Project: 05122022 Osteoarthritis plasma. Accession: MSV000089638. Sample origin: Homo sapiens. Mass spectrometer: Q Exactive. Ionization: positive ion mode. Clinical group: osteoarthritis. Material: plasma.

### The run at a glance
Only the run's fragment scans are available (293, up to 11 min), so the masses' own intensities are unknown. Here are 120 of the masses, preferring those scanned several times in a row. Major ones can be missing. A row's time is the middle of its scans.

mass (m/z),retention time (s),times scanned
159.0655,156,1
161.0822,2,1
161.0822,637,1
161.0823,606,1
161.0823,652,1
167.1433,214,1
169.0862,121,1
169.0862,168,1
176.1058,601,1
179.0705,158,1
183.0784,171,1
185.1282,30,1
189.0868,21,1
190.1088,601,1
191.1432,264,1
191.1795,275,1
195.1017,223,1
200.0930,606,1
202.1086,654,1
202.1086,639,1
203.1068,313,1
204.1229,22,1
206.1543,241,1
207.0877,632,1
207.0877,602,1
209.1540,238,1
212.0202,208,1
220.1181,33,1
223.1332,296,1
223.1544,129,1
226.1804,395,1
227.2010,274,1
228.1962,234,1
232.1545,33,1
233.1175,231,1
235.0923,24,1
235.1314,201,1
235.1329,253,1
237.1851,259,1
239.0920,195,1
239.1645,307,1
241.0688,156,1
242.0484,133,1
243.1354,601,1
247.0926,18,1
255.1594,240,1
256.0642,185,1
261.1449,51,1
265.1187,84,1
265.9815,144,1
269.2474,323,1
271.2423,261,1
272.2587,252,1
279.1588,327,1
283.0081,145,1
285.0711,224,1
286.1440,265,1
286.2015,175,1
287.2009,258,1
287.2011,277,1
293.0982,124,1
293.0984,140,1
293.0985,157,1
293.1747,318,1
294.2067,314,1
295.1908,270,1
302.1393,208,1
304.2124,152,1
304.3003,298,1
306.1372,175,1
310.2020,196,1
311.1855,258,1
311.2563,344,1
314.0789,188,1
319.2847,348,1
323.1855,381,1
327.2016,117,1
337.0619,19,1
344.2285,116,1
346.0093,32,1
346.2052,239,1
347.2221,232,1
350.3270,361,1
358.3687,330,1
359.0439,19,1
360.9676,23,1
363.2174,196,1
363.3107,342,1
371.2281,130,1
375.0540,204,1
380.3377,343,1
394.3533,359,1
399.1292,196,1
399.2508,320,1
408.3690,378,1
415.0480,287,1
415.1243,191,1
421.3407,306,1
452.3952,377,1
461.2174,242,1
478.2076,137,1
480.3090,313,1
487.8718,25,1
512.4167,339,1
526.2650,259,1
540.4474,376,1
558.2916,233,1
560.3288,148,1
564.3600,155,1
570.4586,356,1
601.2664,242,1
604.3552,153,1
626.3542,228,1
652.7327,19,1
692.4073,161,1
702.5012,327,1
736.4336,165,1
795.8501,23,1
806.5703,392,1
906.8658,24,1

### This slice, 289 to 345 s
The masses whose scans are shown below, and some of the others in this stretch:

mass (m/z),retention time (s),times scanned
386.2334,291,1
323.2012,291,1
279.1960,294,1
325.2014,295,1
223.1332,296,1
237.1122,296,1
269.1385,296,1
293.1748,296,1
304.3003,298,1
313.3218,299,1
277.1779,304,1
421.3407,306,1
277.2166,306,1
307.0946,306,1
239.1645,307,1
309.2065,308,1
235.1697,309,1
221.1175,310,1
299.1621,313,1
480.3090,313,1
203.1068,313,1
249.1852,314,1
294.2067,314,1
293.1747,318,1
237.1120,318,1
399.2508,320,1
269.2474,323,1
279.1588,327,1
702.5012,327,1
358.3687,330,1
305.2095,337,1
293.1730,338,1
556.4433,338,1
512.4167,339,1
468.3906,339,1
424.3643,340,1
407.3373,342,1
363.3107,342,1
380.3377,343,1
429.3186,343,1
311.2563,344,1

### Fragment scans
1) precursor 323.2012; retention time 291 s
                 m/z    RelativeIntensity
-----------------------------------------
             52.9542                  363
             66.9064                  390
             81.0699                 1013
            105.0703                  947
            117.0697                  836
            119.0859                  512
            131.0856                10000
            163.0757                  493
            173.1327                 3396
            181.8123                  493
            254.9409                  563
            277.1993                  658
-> Assigned ions: 173.1327 C13H17+, 131.0856 C10H11+, 119.0859 C9H11+, 117.0697 C9H9+, 105.0703 C8H9+, 81.0699 C6H9+. Ion formula C22H27O2+; adduct and structure open. Estimated probability 0.99.

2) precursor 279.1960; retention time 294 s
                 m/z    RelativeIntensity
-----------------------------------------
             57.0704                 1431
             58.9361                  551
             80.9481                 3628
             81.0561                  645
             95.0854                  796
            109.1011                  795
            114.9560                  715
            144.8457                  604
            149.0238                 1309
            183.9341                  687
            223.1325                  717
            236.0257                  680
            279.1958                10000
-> Neutral losses: C4H8 to 223.1325. Fragments: 223.1325 C13H19O3+, 109.1011 C8H13+, 95.0854 C7H11+, 57.0704 C4H9+. Best ion formula, uncertain: C17H27O3+.

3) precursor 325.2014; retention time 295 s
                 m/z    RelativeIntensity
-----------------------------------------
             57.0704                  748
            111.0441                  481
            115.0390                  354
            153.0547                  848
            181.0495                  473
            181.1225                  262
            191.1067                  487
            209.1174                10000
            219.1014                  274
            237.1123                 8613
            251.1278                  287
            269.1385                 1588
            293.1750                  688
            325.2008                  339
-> Fragment formulas: 237.1123 C13H17O4+, 209.1174 C12H17O3+. Best ion formula, uncertain: C18H29O5+. Estimated probability 0.84.

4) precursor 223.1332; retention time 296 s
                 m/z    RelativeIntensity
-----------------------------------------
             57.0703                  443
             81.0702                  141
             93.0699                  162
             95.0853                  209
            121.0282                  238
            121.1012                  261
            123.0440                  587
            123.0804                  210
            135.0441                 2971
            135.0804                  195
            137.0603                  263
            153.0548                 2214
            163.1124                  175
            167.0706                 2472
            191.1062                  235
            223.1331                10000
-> Peaks explained: 167.0706 C9H11O3+, 135.0441 C8H7O2+. Ion formula C13H19O3+; adduct and structure open. Estimated probability 0.99.

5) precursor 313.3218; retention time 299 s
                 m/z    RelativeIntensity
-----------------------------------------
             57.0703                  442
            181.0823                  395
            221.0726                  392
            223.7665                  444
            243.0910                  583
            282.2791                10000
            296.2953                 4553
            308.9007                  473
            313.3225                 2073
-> Fragments: 296.2953 C19H38NO+, 282.2791 C18H36NO+, 57.0703 C4H9+. C19H41N2O+; most likely C19H40N2O as [M+H]+. No structure assigned. Estimated probability 0.97.

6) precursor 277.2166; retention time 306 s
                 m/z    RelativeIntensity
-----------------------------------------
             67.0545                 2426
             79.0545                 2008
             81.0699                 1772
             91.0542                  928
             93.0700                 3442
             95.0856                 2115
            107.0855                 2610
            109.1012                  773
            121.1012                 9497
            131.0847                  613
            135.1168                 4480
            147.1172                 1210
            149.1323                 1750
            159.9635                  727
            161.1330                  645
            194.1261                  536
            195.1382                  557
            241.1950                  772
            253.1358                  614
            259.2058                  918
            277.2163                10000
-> Ion formula C18H29O2+; adduct and structure open. Estimated probability 1.00. Likely class: Fatty Acyls.

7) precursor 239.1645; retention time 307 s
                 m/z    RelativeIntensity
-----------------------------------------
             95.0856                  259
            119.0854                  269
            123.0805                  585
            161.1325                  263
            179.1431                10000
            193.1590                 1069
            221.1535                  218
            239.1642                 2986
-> C14H23O3+; most likely C14H22O3 as [M+H]+. No structure assigned. Estimated probability 0.97.

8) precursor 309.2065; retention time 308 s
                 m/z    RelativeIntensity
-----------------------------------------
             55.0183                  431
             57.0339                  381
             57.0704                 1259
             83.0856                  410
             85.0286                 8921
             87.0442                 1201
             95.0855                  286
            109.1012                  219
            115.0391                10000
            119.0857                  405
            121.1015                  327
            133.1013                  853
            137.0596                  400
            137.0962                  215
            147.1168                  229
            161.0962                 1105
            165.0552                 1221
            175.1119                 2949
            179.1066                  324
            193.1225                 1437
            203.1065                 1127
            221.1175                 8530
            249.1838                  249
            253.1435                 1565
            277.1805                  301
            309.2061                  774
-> Peaks explained: 221.1175 C13H17O3+, 175.1119 C12H15O+, 115.0391 C5H7O3+, 85.0286 C4H5O2+. C18H29O4+; most likely C18H28O4 as [M+H]+. No structure assigned. Estimated probability 0.84.

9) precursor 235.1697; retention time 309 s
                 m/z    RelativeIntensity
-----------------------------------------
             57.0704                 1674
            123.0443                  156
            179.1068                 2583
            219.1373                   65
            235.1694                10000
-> Fragments: 179.1068 C11H15O2+, 57.0704 C4H9+. Ion formula C15H23O2+; adduct and structure open. May be an in-source fragment. Estimated probability 1.00.

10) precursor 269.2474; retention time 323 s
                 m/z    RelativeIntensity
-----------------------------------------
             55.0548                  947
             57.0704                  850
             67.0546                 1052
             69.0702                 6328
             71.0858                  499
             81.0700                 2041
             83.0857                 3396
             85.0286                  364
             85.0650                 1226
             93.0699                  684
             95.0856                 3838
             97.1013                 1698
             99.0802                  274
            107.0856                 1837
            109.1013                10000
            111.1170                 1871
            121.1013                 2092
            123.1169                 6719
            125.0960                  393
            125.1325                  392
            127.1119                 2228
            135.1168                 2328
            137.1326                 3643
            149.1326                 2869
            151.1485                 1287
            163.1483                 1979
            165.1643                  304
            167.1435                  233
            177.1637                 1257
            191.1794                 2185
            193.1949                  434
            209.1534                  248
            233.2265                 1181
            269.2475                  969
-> Assigned ions: 137.1326 C10H17+, 123.1169 C9H15+, 109.1013 C8H13+, 95.0856 C7H11+, 83.0857 C6H11+, 69.0702 C5H9+. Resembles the [M+H]+ spectrum of FA 16:1 (m/z 255.2319); the precursor differs by +CH2. Formula C17H32O2, [M+H]+. Most simply one more CH2 (methylated form or homolog), position undetermined. Treat the relationship as a lead only.

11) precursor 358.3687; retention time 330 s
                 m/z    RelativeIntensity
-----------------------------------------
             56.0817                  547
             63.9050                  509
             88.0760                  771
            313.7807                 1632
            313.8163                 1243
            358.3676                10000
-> Best ion formula, uncertain: C22H48NO2+.

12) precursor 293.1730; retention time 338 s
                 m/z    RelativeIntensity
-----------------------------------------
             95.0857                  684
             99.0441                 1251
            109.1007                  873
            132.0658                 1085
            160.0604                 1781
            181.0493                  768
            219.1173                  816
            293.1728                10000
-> Best ion formula, uncertain: C15H26NaO4+. This scan alone may not settle the call.

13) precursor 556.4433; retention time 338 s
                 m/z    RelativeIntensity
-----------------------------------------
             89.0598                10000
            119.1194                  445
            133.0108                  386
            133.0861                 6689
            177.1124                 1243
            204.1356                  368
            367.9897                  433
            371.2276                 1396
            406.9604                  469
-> Peaks explained: 371.2276 C16H35O9+, 177.1124 C8H17O4+, 133.0861 C6H13O3+, 89.0598 C4H9O2+. Likely Octaethylene glycol monododecyl ether, CCCCCCCCCCCCOCCOCCOCCOCCOCCOCCOCCOCCO or a close isomer (C28H58O9, [M+NH4]+). Estimated probability 0.74. Likely class: Organooxygen compounds.

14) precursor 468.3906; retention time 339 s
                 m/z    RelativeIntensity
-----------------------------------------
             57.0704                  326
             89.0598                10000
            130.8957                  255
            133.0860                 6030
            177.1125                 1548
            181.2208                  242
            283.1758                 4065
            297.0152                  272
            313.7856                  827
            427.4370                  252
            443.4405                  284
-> C24H54NO7+; most likely C24H50O7 as [M+NH4]+. No structure assigned. Estimated probability 0.89. Likely class: Organooxygen compounds.
Chance of each structure for C24H50O7 [M+NH4]+:
15% Hexaethylene glycol monododecyl ether, CCCCCCCCCCCCOCCOCCOCCOCCOCCOCCO
5% CCCCCCCCCCC(C)OCCOCCOCCOCCOCCOCCO (in silico)
4% CCCCCCCC(CCCC)OCCOCCOCCOCCOCCOCCO
76% not listed

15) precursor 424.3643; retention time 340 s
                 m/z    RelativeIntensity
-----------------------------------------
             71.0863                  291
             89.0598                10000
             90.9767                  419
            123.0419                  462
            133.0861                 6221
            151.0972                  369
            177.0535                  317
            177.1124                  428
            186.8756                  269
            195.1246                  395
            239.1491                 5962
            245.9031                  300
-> Likely Laureth-5, CCCCCCCCCCCCOCCOCCOCCOCCOCCO or a close isomer (C22H46O6, [M+NH4]+). Estimated probability 0.77. Likely class: Organooxygen compounds.
Chance of each structure for C22H46O6 [M+NH4]+:
49% Laureth-5, CCCCCCCCCCCCOCCOCCOCCOCCOCCO
17% CCCCCCCCCCC(C)OCCOCCOCCOCCOCCO
9% CCCCCCCCCC(CC)OCCOCCOCCOCCOCCO
4% CCCCCCCC(CCCC)OCCOCCOCCOCCOCCO
21% not listed

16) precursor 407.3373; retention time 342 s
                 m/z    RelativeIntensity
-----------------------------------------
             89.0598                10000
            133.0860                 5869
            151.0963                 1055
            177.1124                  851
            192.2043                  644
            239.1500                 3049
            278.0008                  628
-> Comes out with scan 15, and the two masses fit one molecule, C22H46O6, as [M+NH4]+ there and [M+H]+ here. Fragments: 239.1500 C10H23O6+, 151.0963 C6H15O4+. Tentative: Laureth-5 (C22H46O6, [M+H]+), CCCCCCCCCCCCOCCOCCOCCOCCOCCO, or a close isomer. Branching and double-bond position are not determined by this spectrum. Compound class: Organic oxygen compounds > Organooxygen compounds.

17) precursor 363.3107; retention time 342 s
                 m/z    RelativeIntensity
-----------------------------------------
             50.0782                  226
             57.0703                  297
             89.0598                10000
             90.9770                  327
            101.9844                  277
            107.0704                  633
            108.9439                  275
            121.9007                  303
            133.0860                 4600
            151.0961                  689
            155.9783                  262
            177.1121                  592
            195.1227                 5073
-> Fragments: 195.1227 C8H19O5+, 151.0961 C6H15O4+, 107.0704 C4H11O3+. Tentatively 3,6,9,12-Tetraoxatetracosan-1-ol, CCCCCCCCCCCCOCCOCCOCCOCCO or a related isomer (C20H42O5, [M+H]+). Estimated probability 0.50. Likely class: Organooxygen compounds.

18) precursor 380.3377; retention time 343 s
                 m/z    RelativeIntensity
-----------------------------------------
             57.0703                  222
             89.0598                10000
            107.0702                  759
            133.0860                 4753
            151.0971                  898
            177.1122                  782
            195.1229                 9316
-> Elutes with scan 17, and the two masses fit one molecule, C20H42O5, as [M+H]+ there and [M+NH4]+ here. Peaks explained: 195.1229 C8H19O5+, 151.0971 C6H15O4+, 107.0702 C4H11O3+. Tentatively 3,6,9,12-Tetraoxatetracosan-1-ol, CCCCCCCCCCCCOCCOCCOCCOCCO or a related isomer (C20H42O5, [M+NH4]+). Estimated probability 0.69. Likely class: Organooxygen compounds.

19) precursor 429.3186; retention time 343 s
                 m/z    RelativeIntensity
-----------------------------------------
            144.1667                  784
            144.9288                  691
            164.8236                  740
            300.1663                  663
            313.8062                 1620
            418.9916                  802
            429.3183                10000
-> Appears at about the same time as scan 15, and together they fit one molecule, C22H46O6, as [M+NH4]+ there and [M+Na]+ here. The ion is then C22H46NaO6+.

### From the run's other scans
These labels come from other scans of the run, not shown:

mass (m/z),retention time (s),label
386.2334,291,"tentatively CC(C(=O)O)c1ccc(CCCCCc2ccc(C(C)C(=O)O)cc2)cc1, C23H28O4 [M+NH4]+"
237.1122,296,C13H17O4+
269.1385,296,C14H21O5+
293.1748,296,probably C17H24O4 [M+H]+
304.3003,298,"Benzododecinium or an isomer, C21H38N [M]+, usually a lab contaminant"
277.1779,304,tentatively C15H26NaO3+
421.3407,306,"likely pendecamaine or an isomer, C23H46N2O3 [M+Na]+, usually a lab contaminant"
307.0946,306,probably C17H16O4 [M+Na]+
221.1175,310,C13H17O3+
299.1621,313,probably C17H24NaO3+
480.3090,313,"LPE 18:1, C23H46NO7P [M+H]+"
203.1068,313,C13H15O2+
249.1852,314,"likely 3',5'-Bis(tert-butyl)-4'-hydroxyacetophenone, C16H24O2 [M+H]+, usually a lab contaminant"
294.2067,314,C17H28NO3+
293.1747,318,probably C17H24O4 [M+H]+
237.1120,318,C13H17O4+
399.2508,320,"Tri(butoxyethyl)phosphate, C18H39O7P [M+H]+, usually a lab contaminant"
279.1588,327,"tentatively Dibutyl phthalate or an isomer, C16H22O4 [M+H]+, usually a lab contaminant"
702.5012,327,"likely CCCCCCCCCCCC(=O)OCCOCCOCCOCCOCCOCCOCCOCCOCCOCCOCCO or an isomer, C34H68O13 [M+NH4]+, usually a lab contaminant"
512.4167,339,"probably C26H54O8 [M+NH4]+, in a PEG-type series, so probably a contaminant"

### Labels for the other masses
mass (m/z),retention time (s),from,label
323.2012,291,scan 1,C22H27O2+
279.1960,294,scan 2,tentatively C17H27O3+
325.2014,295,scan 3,tentatively C18H29O5+
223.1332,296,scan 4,C13H19O3+
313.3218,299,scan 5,probably C19H40N2O [M+H]+
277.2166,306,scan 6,C18H29O2+
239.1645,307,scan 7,probably C14H22O3 [M+H]+
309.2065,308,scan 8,probably C18H28O4 [M+H]+
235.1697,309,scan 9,C15H23O2+
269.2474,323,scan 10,probably C17H32O2 [M+H]+
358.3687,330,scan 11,tentatively C22H48NO2+
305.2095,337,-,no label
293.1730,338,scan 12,tentatively C15H26NaO4+
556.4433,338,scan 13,"likely Octaethylene glycol monododecyl ether or an isomer, C28H58O9 [M+NH4]+, usually a lab contaminant"
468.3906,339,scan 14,"probably C24H50O7 [M+NH4]+, in a PEG-type series, so probably a contaminant"
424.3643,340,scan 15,"likely Laureth-5 or an isomer, C22H46O6 [M+NH4]+, usually a lab contaminant"
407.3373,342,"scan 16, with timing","probably [M+H]+ of the molecule that gives 424.3643 (likely Laureth-5 or an isomer), usually a lab contaminant"
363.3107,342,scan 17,"tentatively 3,6,9,12-Tetraoxatetracosan-1-ol or an isomer, C20H42O5 [M+H]+, usually a lab contaminant"
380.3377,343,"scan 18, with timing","probably [M+NH4]+ of the molecule that gives 363.3107 (tentatively 3,6,9,12-Tetraoxatetracosan-1-ol or an isomer), usually a lab contaminant"
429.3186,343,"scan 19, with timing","probably [M+Na]+ of the molecule that gives 424.3643 (likely Laureth-5 or an isomer), usually a lab contaminant"
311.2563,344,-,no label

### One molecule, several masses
- At 340 s, 3 masses probably come from one molecule, likely Laureth-5 or an isomer (C22H46O6), usually a lab contaminant: 424.3643 [M+NH4]+, 407.3373 [M+H]+ and 429.3186 [M+Na]+.
- At 342 s, 2 masses probably come from one molecule, tentatively 3,6,9,12-Tetraoxatetracosan-1-ol or an isomer (C20H42O5), usually a lab contaminant: 363.3107 [M+H]+ and 380.3377 [M+NH4]+.